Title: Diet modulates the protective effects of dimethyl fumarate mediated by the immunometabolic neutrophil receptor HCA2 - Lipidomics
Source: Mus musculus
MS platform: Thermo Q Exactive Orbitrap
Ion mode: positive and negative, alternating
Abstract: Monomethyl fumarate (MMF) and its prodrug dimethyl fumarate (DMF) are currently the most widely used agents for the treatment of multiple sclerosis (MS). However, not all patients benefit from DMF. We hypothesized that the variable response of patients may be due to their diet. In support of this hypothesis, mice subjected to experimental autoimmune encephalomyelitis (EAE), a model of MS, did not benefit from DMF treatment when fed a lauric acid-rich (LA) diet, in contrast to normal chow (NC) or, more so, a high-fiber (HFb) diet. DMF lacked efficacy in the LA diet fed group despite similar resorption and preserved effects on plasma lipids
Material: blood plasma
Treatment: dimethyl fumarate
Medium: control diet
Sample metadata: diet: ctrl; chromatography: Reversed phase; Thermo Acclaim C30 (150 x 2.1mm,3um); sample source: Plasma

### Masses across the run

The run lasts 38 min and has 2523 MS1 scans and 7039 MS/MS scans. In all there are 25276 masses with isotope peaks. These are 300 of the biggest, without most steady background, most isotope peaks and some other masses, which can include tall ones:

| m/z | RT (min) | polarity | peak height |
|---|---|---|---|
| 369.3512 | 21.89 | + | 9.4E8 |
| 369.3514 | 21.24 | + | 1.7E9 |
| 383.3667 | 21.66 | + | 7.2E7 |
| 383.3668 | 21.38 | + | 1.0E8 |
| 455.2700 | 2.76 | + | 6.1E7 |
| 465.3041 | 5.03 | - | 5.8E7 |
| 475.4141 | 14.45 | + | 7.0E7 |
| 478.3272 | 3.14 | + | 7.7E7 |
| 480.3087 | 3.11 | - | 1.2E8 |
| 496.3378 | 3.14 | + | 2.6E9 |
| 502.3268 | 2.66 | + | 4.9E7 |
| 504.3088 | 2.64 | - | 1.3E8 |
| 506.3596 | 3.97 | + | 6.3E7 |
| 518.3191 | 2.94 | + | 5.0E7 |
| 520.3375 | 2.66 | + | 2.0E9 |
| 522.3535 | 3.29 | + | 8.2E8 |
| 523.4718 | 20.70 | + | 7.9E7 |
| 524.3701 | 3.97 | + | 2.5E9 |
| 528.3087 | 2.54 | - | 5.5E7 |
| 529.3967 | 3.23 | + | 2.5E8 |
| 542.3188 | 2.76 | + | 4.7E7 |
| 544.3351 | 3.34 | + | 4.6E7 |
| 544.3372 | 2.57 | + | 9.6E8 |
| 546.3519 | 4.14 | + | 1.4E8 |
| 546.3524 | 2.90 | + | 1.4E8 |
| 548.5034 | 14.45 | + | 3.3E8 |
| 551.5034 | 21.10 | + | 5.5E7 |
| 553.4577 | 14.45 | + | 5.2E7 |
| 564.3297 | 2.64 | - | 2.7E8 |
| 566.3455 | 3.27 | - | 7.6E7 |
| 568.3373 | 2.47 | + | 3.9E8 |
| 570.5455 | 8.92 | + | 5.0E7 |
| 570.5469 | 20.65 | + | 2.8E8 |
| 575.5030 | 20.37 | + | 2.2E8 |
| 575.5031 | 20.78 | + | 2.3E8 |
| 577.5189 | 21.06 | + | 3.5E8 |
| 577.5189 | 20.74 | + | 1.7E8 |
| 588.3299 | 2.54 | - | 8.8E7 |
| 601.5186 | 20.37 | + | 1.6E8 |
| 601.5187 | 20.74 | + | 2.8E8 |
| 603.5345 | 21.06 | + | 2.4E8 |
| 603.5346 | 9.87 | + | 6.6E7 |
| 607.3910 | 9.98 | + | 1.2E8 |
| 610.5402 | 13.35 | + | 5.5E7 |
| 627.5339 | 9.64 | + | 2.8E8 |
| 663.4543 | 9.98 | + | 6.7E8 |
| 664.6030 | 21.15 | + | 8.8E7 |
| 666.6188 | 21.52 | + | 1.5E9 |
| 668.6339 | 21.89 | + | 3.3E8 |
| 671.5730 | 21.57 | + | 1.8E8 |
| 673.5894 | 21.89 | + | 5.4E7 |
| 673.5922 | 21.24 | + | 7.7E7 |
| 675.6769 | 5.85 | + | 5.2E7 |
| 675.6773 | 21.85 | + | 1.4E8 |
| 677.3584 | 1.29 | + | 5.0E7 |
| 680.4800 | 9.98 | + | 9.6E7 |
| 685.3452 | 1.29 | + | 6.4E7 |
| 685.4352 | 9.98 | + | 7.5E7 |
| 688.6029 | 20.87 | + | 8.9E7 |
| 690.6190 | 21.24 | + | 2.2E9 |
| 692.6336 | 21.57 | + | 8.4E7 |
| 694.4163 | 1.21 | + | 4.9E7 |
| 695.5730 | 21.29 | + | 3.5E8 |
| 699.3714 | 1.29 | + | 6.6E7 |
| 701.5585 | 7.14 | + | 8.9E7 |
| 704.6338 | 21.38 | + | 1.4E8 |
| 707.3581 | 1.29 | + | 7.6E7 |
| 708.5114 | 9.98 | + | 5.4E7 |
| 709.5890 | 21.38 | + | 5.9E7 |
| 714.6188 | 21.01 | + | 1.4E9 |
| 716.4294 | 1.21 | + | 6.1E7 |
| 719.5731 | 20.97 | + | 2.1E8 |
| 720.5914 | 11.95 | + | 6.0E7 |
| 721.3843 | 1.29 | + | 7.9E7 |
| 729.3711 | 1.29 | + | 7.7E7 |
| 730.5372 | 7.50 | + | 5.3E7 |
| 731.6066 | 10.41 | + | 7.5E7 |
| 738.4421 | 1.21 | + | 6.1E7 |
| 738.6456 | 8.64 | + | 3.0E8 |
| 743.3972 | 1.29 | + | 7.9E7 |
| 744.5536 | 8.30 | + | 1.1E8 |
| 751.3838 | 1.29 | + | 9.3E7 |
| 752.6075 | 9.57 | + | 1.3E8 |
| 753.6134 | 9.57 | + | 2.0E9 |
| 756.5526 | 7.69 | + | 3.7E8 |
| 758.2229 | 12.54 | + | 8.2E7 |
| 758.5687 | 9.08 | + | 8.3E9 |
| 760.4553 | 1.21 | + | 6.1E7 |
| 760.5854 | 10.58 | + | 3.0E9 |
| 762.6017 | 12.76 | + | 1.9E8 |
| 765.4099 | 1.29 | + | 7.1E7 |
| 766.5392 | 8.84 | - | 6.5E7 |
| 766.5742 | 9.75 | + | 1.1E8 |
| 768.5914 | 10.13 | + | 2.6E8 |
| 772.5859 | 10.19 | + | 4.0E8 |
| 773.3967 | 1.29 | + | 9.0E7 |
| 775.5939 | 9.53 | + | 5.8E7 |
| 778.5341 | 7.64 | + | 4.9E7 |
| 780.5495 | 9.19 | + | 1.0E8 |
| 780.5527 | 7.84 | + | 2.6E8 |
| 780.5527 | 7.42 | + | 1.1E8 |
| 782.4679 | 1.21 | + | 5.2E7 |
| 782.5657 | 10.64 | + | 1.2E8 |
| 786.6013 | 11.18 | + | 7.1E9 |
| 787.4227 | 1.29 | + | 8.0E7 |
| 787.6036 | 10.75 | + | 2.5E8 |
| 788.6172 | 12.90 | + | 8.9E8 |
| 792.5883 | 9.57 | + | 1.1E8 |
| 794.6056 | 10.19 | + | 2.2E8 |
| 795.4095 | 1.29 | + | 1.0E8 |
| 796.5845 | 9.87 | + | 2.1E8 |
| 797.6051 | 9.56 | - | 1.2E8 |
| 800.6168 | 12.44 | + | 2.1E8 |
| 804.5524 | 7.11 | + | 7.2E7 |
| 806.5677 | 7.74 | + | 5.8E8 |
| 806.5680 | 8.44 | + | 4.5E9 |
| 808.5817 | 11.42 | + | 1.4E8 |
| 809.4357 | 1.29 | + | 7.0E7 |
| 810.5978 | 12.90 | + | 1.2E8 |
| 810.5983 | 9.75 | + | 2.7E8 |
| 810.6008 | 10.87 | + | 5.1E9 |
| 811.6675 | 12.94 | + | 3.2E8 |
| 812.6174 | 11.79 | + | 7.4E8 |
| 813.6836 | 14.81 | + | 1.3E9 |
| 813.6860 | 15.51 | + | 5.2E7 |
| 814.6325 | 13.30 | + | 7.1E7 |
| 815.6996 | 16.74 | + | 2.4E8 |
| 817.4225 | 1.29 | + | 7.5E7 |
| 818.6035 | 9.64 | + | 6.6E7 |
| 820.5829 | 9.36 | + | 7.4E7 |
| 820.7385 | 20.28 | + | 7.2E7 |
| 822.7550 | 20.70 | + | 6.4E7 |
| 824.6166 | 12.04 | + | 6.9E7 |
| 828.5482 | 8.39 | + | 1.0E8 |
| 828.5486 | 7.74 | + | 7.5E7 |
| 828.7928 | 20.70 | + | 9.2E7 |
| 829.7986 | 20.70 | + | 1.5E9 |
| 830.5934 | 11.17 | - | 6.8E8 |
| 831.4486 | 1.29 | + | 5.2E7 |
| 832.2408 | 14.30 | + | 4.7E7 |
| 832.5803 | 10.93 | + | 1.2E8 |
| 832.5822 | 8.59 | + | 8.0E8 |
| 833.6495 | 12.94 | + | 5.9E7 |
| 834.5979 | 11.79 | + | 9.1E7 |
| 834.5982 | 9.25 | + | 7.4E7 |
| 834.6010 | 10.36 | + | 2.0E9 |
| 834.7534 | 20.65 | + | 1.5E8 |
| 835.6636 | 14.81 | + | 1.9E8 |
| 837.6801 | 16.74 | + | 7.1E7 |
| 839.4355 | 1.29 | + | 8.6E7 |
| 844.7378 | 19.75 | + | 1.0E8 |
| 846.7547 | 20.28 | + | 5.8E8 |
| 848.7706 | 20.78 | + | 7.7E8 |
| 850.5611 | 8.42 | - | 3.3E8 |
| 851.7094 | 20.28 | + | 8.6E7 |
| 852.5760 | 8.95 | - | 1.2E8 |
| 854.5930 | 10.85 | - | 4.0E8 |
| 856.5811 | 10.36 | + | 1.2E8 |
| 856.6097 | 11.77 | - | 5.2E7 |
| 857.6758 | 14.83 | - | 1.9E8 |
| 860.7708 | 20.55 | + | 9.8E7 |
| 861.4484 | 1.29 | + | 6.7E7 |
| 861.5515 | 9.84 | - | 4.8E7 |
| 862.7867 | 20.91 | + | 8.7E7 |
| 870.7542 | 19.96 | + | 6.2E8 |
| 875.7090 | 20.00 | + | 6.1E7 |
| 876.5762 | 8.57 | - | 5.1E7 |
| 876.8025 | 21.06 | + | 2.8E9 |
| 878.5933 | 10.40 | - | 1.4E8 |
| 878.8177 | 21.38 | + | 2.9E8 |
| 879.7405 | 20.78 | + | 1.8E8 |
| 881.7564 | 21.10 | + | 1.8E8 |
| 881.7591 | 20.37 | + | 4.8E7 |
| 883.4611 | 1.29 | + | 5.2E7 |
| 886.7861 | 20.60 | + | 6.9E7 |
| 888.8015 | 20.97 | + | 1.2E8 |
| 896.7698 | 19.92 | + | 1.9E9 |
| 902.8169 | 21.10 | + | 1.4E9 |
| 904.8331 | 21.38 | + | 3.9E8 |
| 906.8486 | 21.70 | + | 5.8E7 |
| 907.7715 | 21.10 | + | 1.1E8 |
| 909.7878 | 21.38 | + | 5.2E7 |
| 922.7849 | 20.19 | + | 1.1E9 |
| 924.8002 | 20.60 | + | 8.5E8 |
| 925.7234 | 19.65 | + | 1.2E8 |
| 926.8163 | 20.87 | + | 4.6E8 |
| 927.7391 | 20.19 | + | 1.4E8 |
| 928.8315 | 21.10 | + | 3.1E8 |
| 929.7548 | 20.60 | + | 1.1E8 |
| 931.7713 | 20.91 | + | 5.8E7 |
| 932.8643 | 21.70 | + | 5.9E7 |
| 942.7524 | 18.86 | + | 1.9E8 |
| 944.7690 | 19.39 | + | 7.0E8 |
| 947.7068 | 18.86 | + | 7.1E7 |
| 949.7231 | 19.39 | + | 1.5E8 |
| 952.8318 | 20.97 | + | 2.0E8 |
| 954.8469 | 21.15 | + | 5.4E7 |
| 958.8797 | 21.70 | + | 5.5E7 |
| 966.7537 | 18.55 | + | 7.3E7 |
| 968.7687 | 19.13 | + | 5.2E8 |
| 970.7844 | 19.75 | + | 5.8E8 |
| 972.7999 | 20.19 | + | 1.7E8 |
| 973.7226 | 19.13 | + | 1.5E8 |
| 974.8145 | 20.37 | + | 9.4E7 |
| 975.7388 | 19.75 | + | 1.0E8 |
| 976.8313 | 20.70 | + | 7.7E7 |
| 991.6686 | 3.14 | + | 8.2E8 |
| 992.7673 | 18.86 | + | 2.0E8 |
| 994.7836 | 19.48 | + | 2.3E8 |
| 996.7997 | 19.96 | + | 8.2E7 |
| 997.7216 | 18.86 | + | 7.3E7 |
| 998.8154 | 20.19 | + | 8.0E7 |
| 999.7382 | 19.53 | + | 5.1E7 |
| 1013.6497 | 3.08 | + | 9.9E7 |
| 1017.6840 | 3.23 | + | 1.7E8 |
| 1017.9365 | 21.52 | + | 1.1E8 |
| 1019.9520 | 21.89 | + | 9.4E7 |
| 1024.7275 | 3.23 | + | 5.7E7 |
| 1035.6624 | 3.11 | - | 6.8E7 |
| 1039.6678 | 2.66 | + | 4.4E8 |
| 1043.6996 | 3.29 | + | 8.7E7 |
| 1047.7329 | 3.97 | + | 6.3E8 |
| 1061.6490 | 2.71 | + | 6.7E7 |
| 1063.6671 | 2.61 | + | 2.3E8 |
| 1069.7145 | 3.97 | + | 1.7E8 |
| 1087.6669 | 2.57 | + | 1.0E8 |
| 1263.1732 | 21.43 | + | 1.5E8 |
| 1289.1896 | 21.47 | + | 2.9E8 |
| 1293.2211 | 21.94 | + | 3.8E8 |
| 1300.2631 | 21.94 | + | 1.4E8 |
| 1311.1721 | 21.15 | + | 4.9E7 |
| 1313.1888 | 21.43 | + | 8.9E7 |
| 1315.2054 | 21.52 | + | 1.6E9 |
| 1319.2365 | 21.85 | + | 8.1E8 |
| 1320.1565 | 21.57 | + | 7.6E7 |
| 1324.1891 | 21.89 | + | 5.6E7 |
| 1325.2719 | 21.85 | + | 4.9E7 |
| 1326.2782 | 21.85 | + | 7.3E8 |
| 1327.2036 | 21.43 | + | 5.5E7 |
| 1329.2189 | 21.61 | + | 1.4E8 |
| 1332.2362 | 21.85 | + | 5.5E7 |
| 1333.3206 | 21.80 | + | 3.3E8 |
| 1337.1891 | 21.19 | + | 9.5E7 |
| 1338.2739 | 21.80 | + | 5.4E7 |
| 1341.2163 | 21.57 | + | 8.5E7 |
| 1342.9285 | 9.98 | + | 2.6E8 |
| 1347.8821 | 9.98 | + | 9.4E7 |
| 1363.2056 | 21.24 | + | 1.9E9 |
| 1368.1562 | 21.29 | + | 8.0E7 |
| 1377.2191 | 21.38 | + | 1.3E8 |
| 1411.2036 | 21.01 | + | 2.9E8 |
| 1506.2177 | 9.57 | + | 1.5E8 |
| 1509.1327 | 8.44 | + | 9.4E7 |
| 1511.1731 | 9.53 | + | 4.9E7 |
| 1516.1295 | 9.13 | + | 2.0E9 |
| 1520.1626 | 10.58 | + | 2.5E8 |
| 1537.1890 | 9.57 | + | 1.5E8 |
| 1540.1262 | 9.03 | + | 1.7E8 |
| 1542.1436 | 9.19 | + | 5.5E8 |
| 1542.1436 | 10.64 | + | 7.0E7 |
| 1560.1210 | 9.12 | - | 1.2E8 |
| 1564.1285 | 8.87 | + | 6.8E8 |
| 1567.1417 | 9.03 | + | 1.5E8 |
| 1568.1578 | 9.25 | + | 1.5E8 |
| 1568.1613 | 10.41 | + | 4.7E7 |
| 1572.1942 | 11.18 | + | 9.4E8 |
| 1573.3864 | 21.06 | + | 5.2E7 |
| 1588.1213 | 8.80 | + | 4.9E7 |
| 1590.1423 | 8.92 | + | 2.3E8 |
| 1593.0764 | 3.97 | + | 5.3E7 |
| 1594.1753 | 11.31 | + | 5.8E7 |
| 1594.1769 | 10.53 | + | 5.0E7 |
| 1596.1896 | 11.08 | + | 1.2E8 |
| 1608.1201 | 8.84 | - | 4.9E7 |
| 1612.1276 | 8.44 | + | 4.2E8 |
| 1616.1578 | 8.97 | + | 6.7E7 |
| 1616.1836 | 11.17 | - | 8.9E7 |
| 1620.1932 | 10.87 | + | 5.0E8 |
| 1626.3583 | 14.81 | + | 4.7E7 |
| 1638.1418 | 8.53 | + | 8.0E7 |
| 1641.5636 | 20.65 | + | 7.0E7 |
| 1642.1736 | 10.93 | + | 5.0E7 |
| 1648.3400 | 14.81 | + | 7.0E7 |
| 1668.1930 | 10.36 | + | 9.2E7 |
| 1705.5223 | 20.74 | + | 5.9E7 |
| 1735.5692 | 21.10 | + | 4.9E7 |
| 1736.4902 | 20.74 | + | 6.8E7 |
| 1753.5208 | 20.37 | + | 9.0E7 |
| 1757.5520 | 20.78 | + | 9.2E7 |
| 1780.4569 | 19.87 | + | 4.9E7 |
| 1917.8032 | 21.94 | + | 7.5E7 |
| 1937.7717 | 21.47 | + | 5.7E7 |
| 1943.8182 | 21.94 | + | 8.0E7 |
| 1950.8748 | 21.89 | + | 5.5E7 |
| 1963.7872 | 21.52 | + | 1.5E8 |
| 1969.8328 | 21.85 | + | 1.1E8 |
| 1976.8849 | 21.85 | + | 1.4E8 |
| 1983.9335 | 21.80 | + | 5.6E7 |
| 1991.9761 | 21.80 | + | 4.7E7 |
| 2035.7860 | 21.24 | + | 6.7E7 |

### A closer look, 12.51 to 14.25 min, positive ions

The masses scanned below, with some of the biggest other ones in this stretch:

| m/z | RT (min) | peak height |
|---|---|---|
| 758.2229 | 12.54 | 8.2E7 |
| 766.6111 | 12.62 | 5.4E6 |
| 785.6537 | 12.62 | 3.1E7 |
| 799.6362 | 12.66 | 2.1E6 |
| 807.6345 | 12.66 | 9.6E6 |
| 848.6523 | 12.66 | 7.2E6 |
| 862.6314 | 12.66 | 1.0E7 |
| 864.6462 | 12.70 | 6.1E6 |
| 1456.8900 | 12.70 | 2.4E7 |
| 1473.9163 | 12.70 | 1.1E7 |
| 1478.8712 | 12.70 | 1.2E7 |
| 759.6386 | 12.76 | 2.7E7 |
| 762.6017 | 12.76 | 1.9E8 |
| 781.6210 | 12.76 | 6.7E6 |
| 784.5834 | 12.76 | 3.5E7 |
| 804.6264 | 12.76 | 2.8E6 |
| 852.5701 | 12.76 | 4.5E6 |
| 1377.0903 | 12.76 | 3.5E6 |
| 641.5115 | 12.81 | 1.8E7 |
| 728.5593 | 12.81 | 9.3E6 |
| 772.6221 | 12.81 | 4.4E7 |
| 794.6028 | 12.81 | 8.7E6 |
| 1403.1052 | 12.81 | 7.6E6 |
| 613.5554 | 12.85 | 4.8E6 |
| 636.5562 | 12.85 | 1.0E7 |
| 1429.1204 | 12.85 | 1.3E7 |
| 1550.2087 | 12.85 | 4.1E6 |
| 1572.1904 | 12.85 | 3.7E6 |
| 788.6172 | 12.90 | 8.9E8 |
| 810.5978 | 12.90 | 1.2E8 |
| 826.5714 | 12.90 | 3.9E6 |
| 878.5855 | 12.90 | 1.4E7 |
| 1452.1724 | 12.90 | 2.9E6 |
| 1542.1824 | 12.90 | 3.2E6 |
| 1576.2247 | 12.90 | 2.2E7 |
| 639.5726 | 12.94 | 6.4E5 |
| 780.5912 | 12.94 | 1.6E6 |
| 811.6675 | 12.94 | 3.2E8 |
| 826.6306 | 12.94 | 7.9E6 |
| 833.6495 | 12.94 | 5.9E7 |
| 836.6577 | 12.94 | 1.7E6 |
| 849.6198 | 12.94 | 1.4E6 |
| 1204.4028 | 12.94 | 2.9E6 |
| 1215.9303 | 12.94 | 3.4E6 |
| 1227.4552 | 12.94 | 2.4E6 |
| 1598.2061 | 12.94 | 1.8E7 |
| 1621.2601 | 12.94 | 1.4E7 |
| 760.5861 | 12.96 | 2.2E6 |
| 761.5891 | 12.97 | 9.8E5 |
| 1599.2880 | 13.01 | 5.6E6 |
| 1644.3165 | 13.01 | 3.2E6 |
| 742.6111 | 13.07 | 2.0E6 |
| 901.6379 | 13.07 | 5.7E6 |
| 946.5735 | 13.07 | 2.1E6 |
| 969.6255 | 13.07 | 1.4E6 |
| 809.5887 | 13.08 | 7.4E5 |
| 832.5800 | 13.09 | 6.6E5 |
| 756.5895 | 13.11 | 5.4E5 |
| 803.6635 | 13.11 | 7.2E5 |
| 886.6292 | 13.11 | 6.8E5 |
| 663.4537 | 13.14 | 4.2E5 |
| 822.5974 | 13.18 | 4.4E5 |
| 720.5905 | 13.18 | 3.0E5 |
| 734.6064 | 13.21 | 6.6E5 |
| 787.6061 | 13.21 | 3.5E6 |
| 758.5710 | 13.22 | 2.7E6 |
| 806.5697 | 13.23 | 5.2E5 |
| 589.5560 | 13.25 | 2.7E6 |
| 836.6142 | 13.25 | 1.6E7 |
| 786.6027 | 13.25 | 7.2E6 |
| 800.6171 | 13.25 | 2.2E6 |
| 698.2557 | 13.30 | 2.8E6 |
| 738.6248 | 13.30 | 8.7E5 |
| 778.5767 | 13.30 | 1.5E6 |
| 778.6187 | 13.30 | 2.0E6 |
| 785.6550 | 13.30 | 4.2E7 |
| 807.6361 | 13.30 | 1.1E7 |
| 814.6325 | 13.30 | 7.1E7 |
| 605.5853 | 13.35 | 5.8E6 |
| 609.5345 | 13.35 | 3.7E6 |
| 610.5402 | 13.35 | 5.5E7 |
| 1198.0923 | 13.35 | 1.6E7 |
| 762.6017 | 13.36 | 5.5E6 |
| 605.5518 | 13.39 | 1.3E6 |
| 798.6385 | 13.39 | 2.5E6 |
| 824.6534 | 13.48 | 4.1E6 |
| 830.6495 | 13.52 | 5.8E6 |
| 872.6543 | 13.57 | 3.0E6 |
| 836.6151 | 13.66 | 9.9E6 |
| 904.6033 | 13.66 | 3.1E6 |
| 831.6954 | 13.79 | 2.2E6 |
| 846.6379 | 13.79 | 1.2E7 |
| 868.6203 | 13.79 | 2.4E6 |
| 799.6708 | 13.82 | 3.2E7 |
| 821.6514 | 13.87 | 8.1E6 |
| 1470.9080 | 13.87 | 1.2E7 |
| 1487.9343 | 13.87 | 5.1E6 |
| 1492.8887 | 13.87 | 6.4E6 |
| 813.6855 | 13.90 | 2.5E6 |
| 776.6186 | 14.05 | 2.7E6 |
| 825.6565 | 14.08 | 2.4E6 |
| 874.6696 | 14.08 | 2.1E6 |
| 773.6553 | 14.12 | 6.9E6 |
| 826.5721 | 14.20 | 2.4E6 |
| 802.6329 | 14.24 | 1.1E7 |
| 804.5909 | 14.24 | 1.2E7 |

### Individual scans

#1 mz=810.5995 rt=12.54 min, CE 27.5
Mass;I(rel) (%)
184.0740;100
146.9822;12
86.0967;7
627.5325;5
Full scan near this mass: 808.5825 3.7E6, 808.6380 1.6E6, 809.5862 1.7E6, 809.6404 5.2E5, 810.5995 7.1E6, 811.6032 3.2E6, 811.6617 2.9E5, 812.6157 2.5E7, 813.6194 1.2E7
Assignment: Ion C46H85NO8P+, likely [M+H]+ of C46H84NO8P; structure open. Confidence 0.91. Class: Glycerophospholipids.
Peak assignments:
86.0967 C5H12N+
184.0740 C5H15NO4P+

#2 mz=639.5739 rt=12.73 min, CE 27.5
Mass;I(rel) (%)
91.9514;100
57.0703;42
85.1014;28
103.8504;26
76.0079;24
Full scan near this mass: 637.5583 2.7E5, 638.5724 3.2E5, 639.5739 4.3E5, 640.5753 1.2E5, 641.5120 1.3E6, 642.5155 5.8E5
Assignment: Fragments with one fitting formula: 85.1014 C6H13+, 57.0703 C4H9+. No confident formula. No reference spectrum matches.

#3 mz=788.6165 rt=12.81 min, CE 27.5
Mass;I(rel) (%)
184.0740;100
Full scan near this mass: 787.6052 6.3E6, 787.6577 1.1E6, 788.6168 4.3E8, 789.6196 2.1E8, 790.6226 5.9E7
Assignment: Ion C44H87NO8P+, likely [M+H]+ of C44H86NO8P; structure open. Confidence 0.99. Class: Glycerophospholipids.
Peak assignments:
184.0740 C5H15NO4P+

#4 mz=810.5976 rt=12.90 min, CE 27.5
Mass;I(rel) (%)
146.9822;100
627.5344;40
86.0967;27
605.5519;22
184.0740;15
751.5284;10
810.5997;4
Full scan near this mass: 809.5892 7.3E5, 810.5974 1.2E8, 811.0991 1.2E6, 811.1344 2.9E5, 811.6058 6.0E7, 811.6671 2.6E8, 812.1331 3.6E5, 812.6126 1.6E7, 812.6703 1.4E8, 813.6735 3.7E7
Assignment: Appears at about the same time as scan 3, and together they fit one molecule, C44H86NO8P, as [M+H]+ there and [M+Na]+ here. [M+Na]+ of PC 36:1, C44H86NO8P. Another ion of the same compound would help confirm this. Confidence 0.92.
Peak assignments:
86.0967 C5H12N+
146.9822 C2H5NaO4P+
751.5284 C41H77NaO8P+ loss of C3H9N
810.5997 C44H86NNaO8P+ (precursor)

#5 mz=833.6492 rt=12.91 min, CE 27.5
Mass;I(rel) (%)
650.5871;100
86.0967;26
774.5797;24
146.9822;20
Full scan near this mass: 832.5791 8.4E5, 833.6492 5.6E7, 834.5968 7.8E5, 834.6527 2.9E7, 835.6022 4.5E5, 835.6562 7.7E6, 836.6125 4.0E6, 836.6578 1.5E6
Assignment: Ion C47H91N2NaO6P+, likely [M+Na]+ of C47H91N2O6P; structure open. Confidence 0.99. Class: Sphingolipids.
Peak assignments:
86.0967 C5H12N+
146.9822 C2H5NaO4P+
774.5797 C44H82NNaO6P+ loss of C3H9N

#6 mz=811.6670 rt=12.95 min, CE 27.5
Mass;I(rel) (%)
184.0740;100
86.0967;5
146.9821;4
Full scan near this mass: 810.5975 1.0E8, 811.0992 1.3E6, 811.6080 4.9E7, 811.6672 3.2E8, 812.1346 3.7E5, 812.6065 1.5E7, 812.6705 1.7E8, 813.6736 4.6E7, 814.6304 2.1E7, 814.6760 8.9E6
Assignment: Appears at about the same time as scan 5, and the two masses fit one molecule, C47H91N2O6P, as [M+Na]+ there and [M+H]+ here. [M+H]+ of SM 42:3;O2, C47H91N2O6P. Confidence 0.99.
Peak assignments:
86.0967 C5H12N+
184.0740 C5H15NO4P+

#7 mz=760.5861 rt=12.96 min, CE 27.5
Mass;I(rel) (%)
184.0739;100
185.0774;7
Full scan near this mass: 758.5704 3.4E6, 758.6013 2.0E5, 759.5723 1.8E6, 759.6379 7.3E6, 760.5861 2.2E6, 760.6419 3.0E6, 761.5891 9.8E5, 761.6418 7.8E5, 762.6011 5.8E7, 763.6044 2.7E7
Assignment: Ion C42H83NO8P+, likely [M+H]+ of C42H82NO8P; structure open. Confidence 0.94. Class: Glycerophospholipids.
Peak assignments:
184.0739 C5H15NO4P+

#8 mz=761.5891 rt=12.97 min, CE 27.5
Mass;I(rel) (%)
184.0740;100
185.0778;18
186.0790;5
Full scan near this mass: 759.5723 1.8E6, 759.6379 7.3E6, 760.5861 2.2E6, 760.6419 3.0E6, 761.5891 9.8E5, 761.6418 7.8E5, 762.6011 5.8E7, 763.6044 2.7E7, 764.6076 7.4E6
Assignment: Probably PC 34:1, C42H82NO8P, as [M+H]+. The selected precursor is its M+1 isotope peak. Confidence 0.87.

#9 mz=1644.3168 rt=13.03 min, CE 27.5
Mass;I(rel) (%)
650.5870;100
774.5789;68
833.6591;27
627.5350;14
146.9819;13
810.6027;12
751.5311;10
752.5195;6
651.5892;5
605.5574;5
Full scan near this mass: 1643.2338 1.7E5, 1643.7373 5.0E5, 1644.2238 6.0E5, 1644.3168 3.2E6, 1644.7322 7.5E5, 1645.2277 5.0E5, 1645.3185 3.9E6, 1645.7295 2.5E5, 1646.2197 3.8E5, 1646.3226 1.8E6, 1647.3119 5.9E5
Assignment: Ion formula C94H182N4NaO12P2+; adduct and structure open. Another ion of the same compound would help confirm this. Much of the strong signal is not assigned to this ion.

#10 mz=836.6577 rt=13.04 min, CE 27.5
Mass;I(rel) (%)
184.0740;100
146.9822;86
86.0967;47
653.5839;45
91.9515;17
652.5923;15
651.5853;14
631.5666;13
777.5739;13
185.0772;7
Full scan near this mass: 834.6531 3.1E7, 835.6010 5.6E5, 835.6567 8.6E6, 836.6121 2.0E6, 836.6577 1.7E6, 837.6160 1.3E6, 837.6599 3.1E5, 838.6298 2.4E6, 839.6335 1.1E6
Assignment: Fragments with one fitting formula: 86.0967 C5H12N+. No confident formula. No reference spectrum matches. The spectrum may be mixed.

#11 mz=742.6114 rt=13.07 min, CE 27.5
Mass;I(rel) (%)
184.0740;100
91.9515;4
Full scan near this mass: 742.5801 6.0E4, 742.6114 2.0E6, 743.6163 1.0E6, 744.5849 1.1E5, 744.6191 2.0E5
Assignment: Best ion formula, uncertain: C43H85NO6P+. Another ion of the same compound would help confirm this. Confidence 0.73.
Peak assignments:
184.0740 C5H15NO4P+

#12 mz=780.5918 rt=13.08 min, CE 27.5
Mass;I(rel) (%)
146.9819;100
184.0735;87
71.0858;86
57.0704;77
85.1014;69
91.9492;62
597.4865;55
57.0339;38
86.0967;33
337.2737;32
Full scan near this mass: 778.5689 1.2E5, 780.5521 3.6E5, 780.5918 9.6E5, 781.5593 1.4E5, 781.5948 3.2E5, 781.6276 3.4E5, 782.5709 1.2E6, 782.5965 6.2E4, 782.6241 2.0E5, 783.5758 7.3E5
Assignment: Best ion formula, uncertain: C45H83NO7P+. Confidence 0.82. Class: Glycerophospholipids. This scan alone may not settle the call.
Peak assignments:
57.0339 C3H5O+
57.0704 C4H9+
71.0858 C5H11+
85.1014 C6H13+
86.0967 C5H12N+
184.0735 C5H15NO4P+
337.2737 C21H37O3+

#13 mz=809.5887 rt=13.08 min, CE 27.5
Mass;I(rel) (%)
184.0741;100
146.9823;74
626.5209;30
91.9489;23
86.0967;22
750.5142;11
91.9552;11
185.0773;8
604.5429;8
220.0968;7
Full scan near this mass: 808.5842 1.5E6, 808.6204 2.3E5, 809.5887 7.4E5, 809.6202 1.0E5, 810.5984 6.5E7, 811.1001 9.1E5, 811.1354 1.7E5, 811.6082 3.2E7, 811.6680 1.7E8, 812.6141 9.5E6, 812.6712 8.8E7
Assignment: Best ion formula, uncertain: C44H84NNaO8P+. The selected precursor is its M+1 isotope peak. Confidence 0.65.

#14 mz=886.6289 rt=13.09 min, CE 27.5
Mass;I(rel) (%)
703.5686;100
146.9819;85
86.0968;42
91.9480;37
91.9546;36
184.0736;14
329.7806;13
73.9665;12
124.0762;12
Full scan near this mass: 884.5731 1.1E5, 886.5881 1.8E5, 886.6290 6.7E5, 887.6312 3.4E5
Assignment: Ion C50H90NNaO8P+, likely [M+Na]+ of C50H90NO8P; structure open. Confidence 0.89. Class: Glycerophospholipids.
Peak assignments:
86.0968 C5H12N+
124.0762 C7H10NO+
146.9819 C2H5NaO4P+

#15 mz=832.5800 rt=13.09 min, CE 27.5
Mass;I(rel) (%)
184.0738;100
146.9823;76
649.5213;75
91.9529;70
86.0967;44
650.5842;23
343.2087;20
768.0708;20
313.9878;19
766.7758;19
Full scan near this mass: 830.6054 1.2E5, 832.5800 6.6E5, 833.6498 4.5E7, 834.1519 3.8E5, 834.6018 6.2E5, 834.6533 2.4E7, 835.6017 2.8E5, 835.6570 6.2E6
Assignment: Ion formula C46H84NNaO8P+; adduct and structure open. Confidence 0.95. Class: Glycerophospholipids. This scan alone may not settle the call.
Peak assignments:
86.0967 C5H12N+
146.9823 C2H5NaO4P+

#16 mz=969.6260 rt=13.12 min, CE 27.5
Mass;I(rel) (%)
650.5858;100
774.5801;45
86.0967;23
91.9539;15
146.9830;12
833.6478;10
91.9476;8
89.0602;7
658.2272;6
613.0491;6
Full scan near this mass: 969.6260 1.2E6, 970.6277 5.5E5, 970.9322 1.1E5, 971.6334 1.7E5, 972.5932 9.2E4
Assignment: Fragments with one fitting formula: 89.0602 C4H9O2+, 86.0967 C5H12N+. No confident formula. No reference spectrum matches.

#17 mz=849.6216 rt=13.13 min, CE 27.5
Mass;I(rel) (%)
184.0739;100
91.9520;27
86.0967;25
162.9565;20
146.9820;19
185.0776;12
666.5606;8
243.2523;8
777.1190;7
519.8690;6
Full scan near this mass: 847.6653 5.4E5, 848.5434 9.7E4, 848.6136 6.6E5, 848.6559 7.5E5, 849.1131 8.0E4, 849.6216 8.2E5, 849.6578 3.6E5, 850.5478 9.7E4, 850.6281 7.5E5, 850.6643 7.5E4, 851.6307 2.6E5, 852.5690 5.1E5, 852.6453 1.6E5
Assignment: Tentatively the lipid SM 42:3;O2 (C47H91N2O6P, [M+K]+). Another ion of the same compound would help confirm this. Confidence 0.58.
Peak assignments:
86.0967 C5H12N+
162.9565 C2H5KO4P+

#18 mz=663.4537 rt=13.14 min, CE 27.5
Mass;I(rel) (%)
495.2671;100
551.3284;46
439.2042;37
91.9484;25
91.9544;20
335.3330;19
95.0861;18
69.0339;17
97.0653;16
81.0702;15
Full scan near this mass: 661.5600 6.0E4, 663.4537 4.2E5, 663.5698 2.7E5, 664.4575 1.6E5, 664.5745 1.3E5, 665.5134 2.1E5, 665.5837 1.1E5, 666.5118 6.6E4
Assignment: [M+H]+ of C42H63O4P; a weak lead is Tris(2,4-di-tert-butylphenyl)phosphate, CC(C)(C)c1ccc(OP(=O)(Oc2ccc(C(C)(C)C)cc2C(C)(C)C)Oc2ccc(C(C)(C)C)cc2C(C)(C)C)c(C(C)(C)C)c1 or something close to it. Confidence 0.51.
Peak assignments:
69.0339 C4H5O+
81.0702 C6H9+
95.0861 C7H11+
97.0653 C6H9O+
335.3330 C23H43O+
439.2042 C26H32O4P+
495.2671 C30H40O4P+
551.3284 C34H48O4P+
Chance of each structure for C42H63O4P [M+H]+:
Tris(2,4-di-tert-butylphenyl)phosphate, CC(C)(C)c1ccc(OP(=O)(Oc2ccc(C(C)(C)C)cc2C(C)(C)C)Oc2ccc(C(C)(C)C)cc2C(C)(C)C)c(C(C)(C)C)c1 0.31
tris(2,3-ditert-butylphenyl) phosphate, CC(C)(C)c1cccc(OP(=O)(Oc2cccc(C(C)(C)C)c2C(C)(C)C)Oc2cccc(C(C)(C)C)c2C(C)(C)C)c1C(C)(C)C 0.06
tris(2,6-ditert-butylphenyl) phosphate, CC(C)(C)c1cccc(C(C)(C)C)c1OP(=O)(Oc1c(C(C)(C)C)cccc1C(C)(C)C)Oc1c(C(C)(C)C)cccc1C(C)(C)C 0.03
something else 0.60

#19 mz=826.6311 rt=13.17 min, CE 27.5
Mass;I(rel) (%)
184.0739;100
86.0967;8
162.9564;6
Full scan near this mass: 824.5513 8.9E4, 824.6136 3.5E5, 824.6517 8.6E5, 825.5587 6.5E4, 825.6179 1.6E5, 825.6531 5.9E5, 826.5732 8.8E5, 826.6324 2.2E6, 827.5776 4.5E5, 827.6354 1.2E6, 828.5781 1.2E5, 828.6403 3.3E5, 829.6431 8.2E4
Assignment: Ion formula C47H89NO8P+; adduct and structure open. Confidence 0.91. Class: Glycerophospholipids.
Peak assignments:
86.0967 C5H12N+
184.0739 C5H15NO4P+

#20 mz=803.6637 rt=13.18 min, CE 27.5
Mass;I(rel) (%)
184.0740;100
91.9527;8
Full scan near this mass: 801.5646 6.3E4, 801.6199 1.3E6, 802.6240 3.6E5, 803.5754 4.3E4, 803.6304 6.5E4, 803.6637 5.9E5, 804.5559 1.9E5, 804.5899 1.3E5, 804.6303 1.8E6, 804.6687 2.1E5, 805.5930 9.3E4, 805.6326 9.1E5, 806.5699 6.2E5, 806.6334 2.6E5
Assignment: Best ion formula, uncertain: C45H92N2O7P+. This scan alone may not settle the call. Confidence 0.70.
Peak assignments:
184.0740 C5H15NO4P+

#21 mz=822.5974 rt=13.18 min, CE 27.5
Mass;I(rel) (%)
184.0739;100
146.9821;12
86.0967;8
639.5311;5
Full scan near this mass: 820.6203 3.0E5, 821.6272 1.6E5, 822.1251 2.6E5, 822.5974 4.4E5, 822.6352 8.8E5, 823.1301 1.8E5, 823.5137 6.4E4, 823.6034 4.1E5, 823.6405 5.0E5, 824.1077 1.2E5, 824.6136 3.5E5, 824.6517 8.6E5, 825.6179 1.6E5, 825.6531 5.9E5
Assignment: Best ion formula, uncertain: C45H86NNaO8P+. Another ion of the same compound would help confirm this. Confidence 0.82. The spectrum may be mixed.
Peak assignments:
86.0967 C5H12N+
146.9821 C2H5NaO4P+

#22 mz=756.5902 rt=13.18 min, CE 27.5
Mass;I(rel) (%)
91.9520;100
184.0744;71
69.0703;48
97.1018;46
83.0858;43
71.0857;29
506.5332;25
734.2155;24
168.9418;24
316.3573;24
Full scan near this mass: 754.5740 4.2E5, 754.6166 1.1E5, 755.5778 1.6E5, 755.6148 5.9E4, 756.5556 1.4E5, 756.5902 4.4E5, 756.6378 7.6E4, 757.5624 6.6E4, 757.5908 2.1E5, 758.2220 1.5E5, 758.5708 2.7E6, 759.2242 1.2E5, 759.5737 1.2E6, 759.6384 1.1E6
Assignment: Best ion formula, uncertain: C41H84NNaO7P+. Confidence 0.88. Class: Glycerophospholipids. Another ion of the same compound would help confirm this.
Peak assignments:
69.0703 C5H9+
71.0857 C5H11+
83.0858 C6H11+
97.1018 C7H13+
506.5332 C34H68NO+

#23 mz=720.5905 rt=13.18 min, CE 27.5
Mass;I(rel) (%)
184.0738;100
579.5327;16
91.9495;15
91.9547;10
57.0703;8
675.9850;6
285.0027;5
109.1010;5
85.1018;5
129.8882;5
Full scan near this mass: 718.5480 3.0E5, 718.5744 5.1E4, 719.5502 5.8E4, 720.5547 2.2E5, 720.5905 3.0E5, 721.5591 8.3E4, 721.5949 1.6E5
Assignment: Level 3: PC O-32:0 | C40H82NO7P | [M+H]+. Only the total of carbons and double bonds is known.
Peak assignments:
57.0703 C4H9+
85.1018 C6H13+
109.1010 C8H13+
184.0738 C5H15NO4P+
579.5327 C37H71O4+

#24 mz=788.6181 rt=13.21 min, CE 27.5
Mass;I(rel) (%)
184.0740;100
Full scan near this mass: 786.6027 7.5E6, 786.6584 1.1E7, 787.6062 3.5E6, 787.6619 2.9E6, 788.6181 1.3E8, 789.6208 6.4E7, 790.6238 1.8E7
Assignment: This mass peaks at the same time as that of scan 4, and the two masses fit one molecule, C44H86NO8P, as [M+Na]+ there and [M+H]+ here. The ion is then C44H87NO8P+.
Peak assignments:
184.0740 C5H15NO4P+

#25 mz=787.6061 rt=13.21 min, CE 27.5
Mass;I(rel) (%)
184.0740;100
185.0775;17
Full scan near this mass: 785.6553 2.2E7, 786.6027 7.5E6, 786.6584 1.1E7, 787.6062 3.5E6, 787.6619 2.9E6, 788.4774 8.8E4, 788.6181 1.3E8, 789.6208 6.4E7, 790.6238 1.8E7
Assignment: Ion formula C44H85NO8P+; adduct and structure open. Confidence 0.94. Class: Glycerophospholipids. The selected precursor is its M+1 isotope peak.

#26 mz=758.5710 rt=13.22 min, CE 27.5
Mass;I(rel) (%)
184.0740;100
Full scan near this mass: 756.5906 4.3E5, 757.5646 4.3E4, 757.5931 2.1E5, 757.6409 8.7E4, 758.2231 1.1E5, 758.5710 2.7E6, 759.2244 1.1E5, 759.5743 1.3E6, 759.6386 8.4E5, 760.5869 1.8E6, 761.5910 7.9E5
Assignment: Ion C42H81NO8P+, likely [M+H]+ of C42H80NO8P; structure open. Confidence 0.74. Class: Glycerophospholipids.
Peak assignments:
184.0740 C5H15NO4P+

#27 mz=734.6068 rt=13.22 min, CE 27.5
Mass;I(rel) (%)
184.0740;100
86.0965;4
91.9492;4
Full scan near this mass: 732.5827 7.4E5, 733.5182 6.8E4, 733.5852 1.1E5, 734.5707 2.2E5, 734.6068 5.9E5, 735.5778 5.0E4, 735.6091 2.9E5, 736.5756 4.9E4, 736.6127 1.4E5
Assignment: Lipid: PC O-33:0 (C41H84NO7P, [M+H]+).
Peak assignments:
86.0965 C5H12N+
184.0740 C5H15NO4P+

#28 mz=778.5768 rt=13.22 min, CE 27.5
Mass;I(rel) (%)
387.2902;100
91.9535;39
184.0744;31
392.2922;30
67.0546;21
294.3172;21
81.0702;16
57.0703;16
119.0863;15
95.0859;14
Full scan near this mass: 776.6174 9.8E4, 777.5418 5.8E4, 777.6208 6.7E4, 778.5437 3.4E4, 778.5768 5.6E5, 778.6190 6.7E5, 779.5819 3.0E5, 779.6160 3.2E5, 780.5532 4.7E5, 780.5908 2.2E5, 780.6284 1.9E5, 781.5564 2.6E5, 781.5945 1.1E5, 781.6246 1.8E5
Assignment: Ion formula C45H81NO7P+; adduct and structure open. Confidence 0.92.
Peak assignments:
57.0703 C4H9+
67.0546 C5H7+
81.0702 C6H9+
95.0859 C7H11+
119.0863 C9H11+
184.0744 C5H15NO4P+
294.3172 C20H40N+
387.2902 C25H39O3+
392.2922 C20H43NO4P+

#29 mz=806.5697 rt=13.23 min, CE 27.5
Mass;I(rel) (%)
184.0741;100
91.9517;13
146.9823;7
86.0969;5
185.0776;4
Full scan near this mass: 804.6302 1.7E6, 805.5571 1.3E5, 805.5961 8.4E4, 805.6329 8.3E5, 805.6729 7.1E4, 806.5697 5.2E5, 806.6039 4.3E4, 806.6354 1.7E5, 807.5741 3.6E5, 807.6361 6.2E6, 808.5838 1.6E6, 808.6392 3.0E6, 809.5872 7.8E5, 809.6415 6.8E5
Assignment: [M+H]+ of PC 38:6, C46H80NO8P. This scan alone may not settle the call. Confidence 0.93.
Peak assignments:
86.0969 C5H12N+
184.0741 C5H15NO4P+

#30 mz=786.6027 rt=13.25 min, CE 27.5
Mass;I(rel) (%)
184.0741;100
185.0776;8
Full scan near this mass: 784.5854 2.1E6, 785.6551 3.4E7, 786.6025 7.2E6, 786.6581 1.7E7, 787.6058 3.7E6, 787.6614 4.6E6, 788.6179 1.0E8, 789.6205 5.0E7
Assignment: Ion formula C44H85NO8P+; adduct and structure open. Confidence 1.00. Class: Glycerophospholipids.
Peak assignments:
184.0741 C5H15NO4P+

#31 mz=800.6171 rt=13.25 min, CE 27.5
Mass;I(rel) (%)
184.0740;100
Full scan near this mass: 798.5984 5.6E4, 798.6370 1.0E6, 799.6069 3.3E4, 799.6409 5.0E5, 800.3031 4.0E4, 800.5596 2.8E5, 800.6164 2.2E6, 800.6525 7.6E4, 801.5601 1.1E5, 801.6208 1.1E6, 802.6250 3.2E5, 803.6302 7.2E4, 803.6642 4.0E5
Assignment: Ion formula C45H87NO8P+; adduct and structure open. Confidence 1.00.
Peak assignments:
184.0740 C5H15NO4P+

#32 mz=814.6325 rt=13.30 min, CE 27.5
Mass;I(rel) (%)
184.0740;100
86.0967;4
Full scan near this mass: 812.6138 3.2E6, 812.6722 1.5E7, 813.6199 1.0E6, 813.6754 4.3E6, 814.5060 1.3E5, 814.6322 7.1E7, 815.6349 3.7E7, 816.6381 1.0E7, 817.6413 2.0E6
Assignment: Ion C46H89NO8P+, likely [M+H]+ of C46H88NO8P; structure open. Confidence 0.96. Class: Glycerophospholipids.
Peak assignments:
86.0967 C5H12N+
184.0740 C5H15NO4P+

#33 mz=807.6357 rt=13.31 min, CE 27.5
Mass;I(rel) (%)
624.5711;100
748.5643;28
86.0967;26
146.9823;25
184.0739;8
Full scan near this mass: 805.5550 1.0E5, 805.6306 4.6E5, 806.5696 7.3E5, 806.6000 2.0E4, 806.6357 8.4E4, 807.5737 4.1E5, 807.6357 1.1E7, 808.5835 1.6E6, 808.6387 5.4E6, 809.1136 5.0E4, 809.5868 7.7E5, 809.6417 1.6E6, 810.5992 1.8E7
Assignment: [M+Na]+ of SM 40:2;O2, C45H89N2O6P. Confidence 0.94.
Peak assignments:
86.0967 C5H12N+
146.9823 C2H5NaO4P+
748.5643 C42H80NNaO6P+ loss of C3H9N

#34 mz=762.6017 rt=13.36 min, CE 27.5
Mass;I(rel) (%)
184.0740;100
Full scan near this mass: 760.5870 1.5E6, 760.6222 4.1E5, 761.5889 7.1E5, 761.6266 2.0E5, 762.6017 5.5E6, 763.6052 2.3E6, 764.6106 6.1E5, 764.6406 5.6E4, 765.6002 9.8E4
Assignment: Ion C42H85NO8P+, likely [M+H]+ of C42H84NO8P; structure open. Confidence 0.95. Class: Glycerophospholipids.
Peak assignments:
184.0740 C5H15NO4P+

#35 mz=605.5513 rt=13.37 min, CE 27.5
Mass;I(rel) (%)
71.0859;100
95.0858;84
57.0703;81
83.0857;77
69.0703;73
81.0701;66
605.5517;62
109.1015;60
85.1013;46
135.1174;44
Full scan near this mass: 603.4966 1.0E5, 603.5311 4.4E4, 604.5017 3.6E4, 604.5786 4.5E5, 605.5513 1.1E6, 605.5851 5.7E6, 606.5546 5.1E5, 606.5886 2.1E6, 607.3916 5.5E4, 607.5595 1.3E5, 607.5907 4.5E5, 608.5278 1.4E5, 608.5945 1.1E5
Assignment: Best ion formula, uncertain: C39H73O4+. The spectrum may be mixed.
Peak assignments:
57.0703 C4H9+
69.0703 C5H9+
71.0859 C5H11+
81.0701 C6H9+
83.0857 C6H11+
85.1013 C6H13+
95.0858 C7H11+
109.1015 C8H13+
135.1174 C10H15+
605.5517 C39H73O4+ (precursor)

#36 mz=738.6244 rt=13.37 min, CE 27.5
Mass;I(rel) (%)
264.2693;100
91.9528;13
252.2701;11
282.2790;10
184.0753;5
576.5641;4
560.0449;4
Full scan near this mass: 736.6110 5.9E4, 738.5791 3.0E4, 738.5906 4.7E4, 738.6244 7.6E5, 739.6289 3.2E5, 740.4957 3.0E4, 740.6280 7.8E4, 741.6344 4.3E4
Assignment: Tentatively the lipid HexCer 38:1;O2 (C44H85NO8, [M+H-H2O]+). Confidence 0.56.
Peak assignments:
184.0753 C12H10NO+
252.2701 C17H34N+
264.2693 C18H34N+
282.2790 C18H36NO+

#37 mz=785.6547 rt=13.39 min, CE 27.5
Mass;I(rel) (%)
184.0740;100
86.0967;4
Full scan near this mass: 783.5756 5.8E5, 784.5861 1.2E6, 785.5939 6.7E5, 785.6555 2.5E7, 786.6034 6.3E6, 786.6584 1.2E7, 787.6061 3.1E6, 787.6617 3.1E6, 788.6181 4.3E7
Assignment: Elutes with scan 33, and the two masses fit one molecule, C45H89N2O6P, as [M+Na]+ there and [M+H]+ here. [M+H]+ of SM 40:2;O2, C45H89N2O6P. Confidence 0.96.
Peak assignments:
86.0967 C5H12N+
184.0740 C5H15NO4P+

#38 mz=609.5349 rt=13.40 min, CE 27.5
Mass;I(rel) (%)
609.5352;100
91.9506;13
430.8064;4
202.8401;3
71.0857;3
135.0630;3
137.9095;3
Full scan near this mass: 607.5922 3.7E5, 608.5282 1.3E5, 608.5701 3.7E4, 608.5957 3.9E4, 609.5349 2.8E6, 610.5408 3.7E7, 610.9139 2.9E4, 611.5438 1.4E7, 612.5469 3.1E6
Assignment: Likely inorganic or metal-containing ion. Confidence 0.65.

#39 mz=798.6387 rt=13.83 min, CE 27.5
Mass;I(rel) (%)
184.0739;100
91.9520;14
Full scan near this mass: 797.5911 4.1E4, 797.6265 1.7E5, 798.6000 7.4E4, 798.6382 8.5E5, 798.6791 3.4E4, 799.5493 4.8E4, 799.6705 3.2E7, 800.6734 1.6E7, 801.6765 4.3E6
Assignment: Level 3: PC O-38:3 | C46H88NO7P | [M+H]+.
Peak assignments:
184.0739 C5H15NO4P+

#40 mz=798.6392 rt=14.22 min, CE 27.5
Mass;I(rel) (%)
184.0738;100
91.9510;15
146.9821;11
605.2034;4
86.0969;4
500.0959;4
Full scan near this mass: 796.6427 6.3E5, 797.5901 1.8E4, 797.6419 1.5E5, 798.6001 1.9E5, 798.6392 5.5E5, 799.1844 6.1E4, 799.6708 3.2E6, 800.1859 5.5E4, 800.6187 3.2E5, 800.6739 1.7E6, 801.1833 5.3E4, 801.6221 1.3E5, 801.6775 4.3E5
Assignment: Ion C46H89NO7P+, likely [M+H]+ of C46H88NO7P; structure open. Confidence 0.96.
Peak assignments:
86.0969 C5H12N+
184.0738 C5H15NO4P+

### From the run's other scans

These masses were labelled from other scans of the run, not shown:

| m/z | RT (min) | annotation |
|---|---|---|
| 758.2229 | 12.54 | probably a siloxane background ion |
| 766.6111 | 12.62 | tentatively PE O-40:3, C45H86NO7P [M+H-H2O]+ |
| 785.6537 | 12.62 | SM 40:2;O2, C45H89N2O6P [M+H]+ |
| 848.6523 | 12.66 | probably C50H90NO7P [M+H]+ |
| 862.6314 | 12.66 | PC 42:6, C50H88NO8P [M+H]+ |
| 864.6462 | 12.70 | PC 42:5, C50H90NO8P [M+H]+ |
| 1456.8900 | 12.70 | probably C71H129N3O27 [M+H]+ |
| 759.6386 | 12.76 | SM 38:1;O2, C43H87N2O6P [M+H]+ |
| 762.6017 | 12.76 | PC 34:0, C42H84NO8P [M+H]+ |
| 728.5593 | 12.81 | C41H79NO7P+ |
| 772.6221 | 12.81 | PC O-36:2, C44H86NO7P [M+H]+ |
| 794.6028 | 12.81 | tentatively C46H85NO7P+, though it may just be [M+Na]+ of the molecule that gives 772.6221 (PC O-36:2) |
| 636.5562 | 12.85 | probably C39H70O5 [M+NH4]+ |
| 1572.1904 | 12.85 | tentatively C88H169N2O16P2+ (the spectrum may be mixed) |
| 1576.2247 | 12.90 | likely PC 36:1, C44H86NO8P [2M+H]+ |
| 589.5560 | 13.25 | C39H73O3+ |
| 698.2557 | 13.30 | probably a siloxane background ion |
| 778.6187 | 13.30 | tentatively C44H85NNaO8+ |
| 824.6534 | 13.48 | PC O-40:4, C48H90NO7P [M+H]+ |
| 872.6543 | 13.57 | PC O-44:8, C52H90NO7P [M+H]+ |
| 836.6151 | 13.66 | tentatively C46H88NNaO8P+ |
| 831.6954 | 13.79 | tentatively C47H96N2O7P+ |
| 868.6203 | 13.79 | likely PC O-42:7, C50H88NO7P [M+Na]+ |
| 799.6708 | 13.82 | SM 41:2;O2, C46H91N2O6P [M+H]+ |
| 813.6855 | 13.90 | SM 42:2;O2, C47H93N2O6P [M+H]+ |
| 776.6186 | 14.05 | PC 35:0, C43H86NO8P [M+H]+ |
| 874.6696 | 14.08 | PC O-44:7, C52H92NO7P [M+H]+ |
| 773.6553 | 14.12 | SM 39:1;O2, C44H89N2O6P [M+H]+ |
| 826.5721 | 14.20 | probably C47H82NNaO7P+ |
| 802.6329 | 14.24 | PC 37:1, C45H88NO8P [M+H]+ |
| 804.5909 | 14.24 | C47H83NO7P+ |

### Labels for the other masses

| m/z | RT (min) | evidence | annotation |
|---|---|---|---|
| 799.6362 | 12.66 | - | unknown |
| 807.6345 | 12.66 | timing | probably [M+Na]+ of the molecule that gives 785.6537 (SM 40:2;O2) |
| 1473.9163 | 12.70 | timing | probably [M+NH4]+ of the molecule that gives 1456.8900 (C71H129N3O27) |
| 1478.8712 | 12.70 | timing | probably [M+Na]+ of the molecule that gives 1456.8900 (C71H129N3O27) |
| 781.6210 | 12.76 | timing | probably [M+Na]+ of the molecule that gives 759.6386 (SM 38:1;O2) |
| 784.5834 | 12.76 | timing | probably [M+Na]+ of the molecule that gives 762.6017 (PC 34:0) |
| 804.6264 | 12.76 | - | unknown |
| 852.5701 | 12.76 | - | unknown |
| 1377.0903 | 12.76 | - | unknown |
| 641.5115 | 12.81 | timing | probably [M+Na]+ of the molecule that gives 636.5562 (C39H70O5) |
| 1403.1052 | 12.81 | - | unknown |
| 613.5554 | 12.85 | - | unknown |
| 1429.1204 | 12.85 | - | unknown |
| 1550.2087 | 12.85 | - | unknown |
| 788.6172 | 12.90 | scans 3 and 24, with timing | probably [M+H]+ of the molecule that gives 810.5978 (likely PC 36:1) |
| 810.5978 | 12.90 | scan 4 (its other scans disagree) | likely PC 36:1, C44H86NO8P [M+Na]+ |
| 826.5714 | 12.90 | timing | probably [M+K]+ of the molecule that gives 810.5978 (likely PC 36:1) |
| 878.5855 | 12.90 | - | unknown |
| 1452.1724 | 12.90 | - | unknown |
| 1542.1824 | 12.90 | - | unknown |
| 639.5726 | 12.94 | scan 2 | unknown |
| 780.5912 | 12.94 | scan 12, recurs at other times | tentatively C45H83NO7P+ (perhaps background, or a peak's tail) |
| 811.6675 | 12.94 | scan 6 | SM 42:3;O2, C47H91N2O6P [M+H]+ |
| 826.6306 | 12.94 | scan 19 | C47H89NO8P+ |
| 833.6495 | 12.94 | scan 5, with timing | probably [M+Na]+ of the molecule that gives 811.6675 (SM 42:3;O2) |
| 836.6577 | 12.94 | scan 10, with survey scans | probably an isotope peak of 833.6495 |
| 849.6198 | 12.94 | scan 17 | tentatively SM 42:3;O2, C47H91N2O6P [M+K]+ |
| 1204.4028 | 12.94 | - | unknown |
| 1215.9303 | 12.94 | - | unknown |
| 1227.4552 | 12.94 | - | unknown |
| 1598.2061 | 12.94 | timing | probably [2M+Na]+ of the molecule that gives 810.5978 (likely PC 36:1) |
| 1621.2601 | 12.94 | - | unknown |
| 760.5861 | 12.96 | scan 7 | probably C42H82NO8P [M+H]+ |
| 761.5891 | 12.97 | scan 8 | perhaps an isotope peak of C42H83NO8P+ |
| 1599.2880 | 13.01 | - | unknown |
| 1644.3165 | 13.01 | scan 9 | probably C94H182N4NaO12P2+ (the spectrum may be mixed) |
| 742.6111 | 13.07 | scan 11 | tentatively C43H85NO6P+ |
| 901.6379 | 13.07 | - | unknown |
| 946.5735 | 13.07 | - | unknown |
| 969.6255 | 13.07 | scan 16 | unknown |
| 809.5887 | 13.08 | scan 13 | perhaps an isotope peak of C44H84NNaO8P+ |
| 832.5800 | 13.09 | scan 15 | probably C46H84NNaO8P+ |
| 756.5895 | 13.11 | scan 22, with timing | probably [M+Na]+ of the molecule that gives 734.6064 (PC O-33:0) |
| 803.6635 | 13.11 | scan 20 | tentatively C45H92N2O7P+ |
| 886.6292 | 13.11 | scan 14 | probably C50H90NO8P [M+Na]+ |
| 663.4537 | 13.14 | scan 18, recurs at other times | tentatively Tris(2,4-di-tert-butylphenyl)phosphate or an isomer, C42H63O4P [M+H]+, usually a lab contaminant (perhaps background, or a peak's tail) |
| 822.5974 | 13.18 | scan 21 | tentatively C45H86NNaO8P+ (the spectrum may be mixed) |
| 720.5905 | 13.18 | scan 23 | PC O-32:0, C40H82NO7P [M+H]+ |
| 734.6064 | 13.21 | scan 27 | PC O-33:0, C41H84NO7P [M+H]+ |
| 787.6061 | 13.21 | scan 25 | perhaps an isotope peak of C44H85NO8P+ |
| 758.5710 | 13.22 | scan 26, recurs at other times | probably C42H80NO8P [M+H]+ (perhaps background, or a peak's tail) |
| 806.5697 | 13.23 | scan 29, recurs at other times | likely PC 38:6, C46H80NO8P [M+H]+ (perhaps background, or a peak's tail) |
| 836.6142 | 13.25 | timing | probably [M+Na]+ of the molecule that gives 814.6325 (C46H88NO8P) |
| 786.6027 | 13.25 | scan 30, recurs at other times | C44H85NO8P+ (perhaps background, or a peak's tail) |
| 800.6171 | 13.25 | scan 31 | C45H87NO8P+ |
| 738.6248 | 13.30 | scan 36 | tentatively HexCer 38:1;O2, C44H85NO8 [M+H-H2O]+ |
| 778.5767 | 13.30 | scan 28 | C45H81NO7P+ |
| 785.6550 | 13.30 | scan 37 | SM 40:2;O2, C45H89N2O6P [M+H]+ |
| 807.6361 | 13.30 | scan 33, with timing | probably [M+Na]+ of the molecule that gives 785.6550 (SM 40:2;O2) |
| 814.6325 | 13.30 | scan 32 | probably C46H88NO8P [M+H]+ |
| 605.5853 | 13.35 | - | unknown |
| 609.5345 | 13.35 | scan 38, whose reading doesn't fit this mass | unknown |
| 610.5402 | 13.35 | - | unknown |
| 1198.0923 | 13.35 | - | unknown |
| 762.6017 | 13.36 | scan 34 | probably C42H84NO8P [M+H]+ |
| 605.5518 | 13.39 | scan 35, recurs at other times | tentatively C39H73O4+ (the spectrum may be mixed) (perhaps background, or a peak's tail) |
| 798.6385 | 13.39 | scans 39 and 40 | PC O-38:3, C46H88NO7P [M+H]+ |
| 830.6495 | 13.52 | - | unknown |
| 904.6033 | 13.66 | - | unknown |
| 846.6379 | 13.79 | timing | probably [M+H]+ of the molecule that gives 868.6203 (likely PC O-42:7) |
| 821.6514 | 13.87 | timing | probably [M+Na]+ of the molecule that gives 799.6708 (SM 41:2;O2) |
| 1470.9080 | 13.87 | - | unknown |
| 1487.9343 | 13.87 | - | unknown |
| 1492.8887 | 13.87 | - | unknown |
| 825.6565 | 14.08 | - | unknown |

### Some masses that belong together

- At 12.62 min, 2 masses probably come from one molecule, SM 40:2;O2 (C45H89N2O6P): 785.6537 [M+H]+ and 807.6345 [M+Na]+.
- At 12.70 min, 3 masses probably come from one molecule, C71H129N3O27: 1456.8900 [M+H]+, 1478.8712 [M+Na]+ and 1473.9163 [M+NH4]+.
- At 12.76 min, 2 masses probably come from one molecule, PC 34:0 (C42H84NO8P): 762.6017 [M+H]+ and 784.5834 [M+Na]+.
- At 12.76 min, 2 masses probably come from one molecule, SM 38:1;O2 (C43H87N2O6P): 759.6386 [M+H]+ and 781.6210 [M+Na]+.
- At 12.85 min, 2 masses probably come from one molecule, C39H70O5: 636.5562 [M+NH4]+ and 641.5115 [M+Na]+.
- At 12.90 min, 4 masses probably come from one molecule, likely PC 36:1 (C44H86NO8P): 810.5978 [M+Na]+, 788.6172 [M+H]+, 826.5714 [M+K]+ and 1598.2061 [2M+Na]+.
- At 12.94 min, 2 masses probably come from one molecule, SM 42:3;O2 (C47H91N2O6P): 811.6675 [M+H]+ and 833.6495 [M+Na]+.
- At 13.21 min, 2 masses probably come from one molecule, PC O-33:0 (C41H84NO7P): 734.6064 [M+H]+ and 756.5895 [M+Na]+.
- At 13.30 min, 2 masses probably come from one molecule, SM 40:2;O2 (C45H89N2O6P): 785.6550 [M+H]+ and 807.6361 [M+Na]+.
- At 13.30 min, 2 masses probably come from one molecule, C46H88NO8P: 814.6325 [M+H]+ and 836.6142 [M+Na]+.
- At 13.79 min, 2 masses probably come from one molecule, likely PC O-42:7 (C50H88NO7P): 868.6203 [M+Na]+ and 846.6379 [M+H]+.
- At 13.82 min, 2 masses probably come from one molecule, SM 41:2;O2 (C46H91N2O6P): 799.6708 [M+H]+ and 821.6514 [M+Na]+.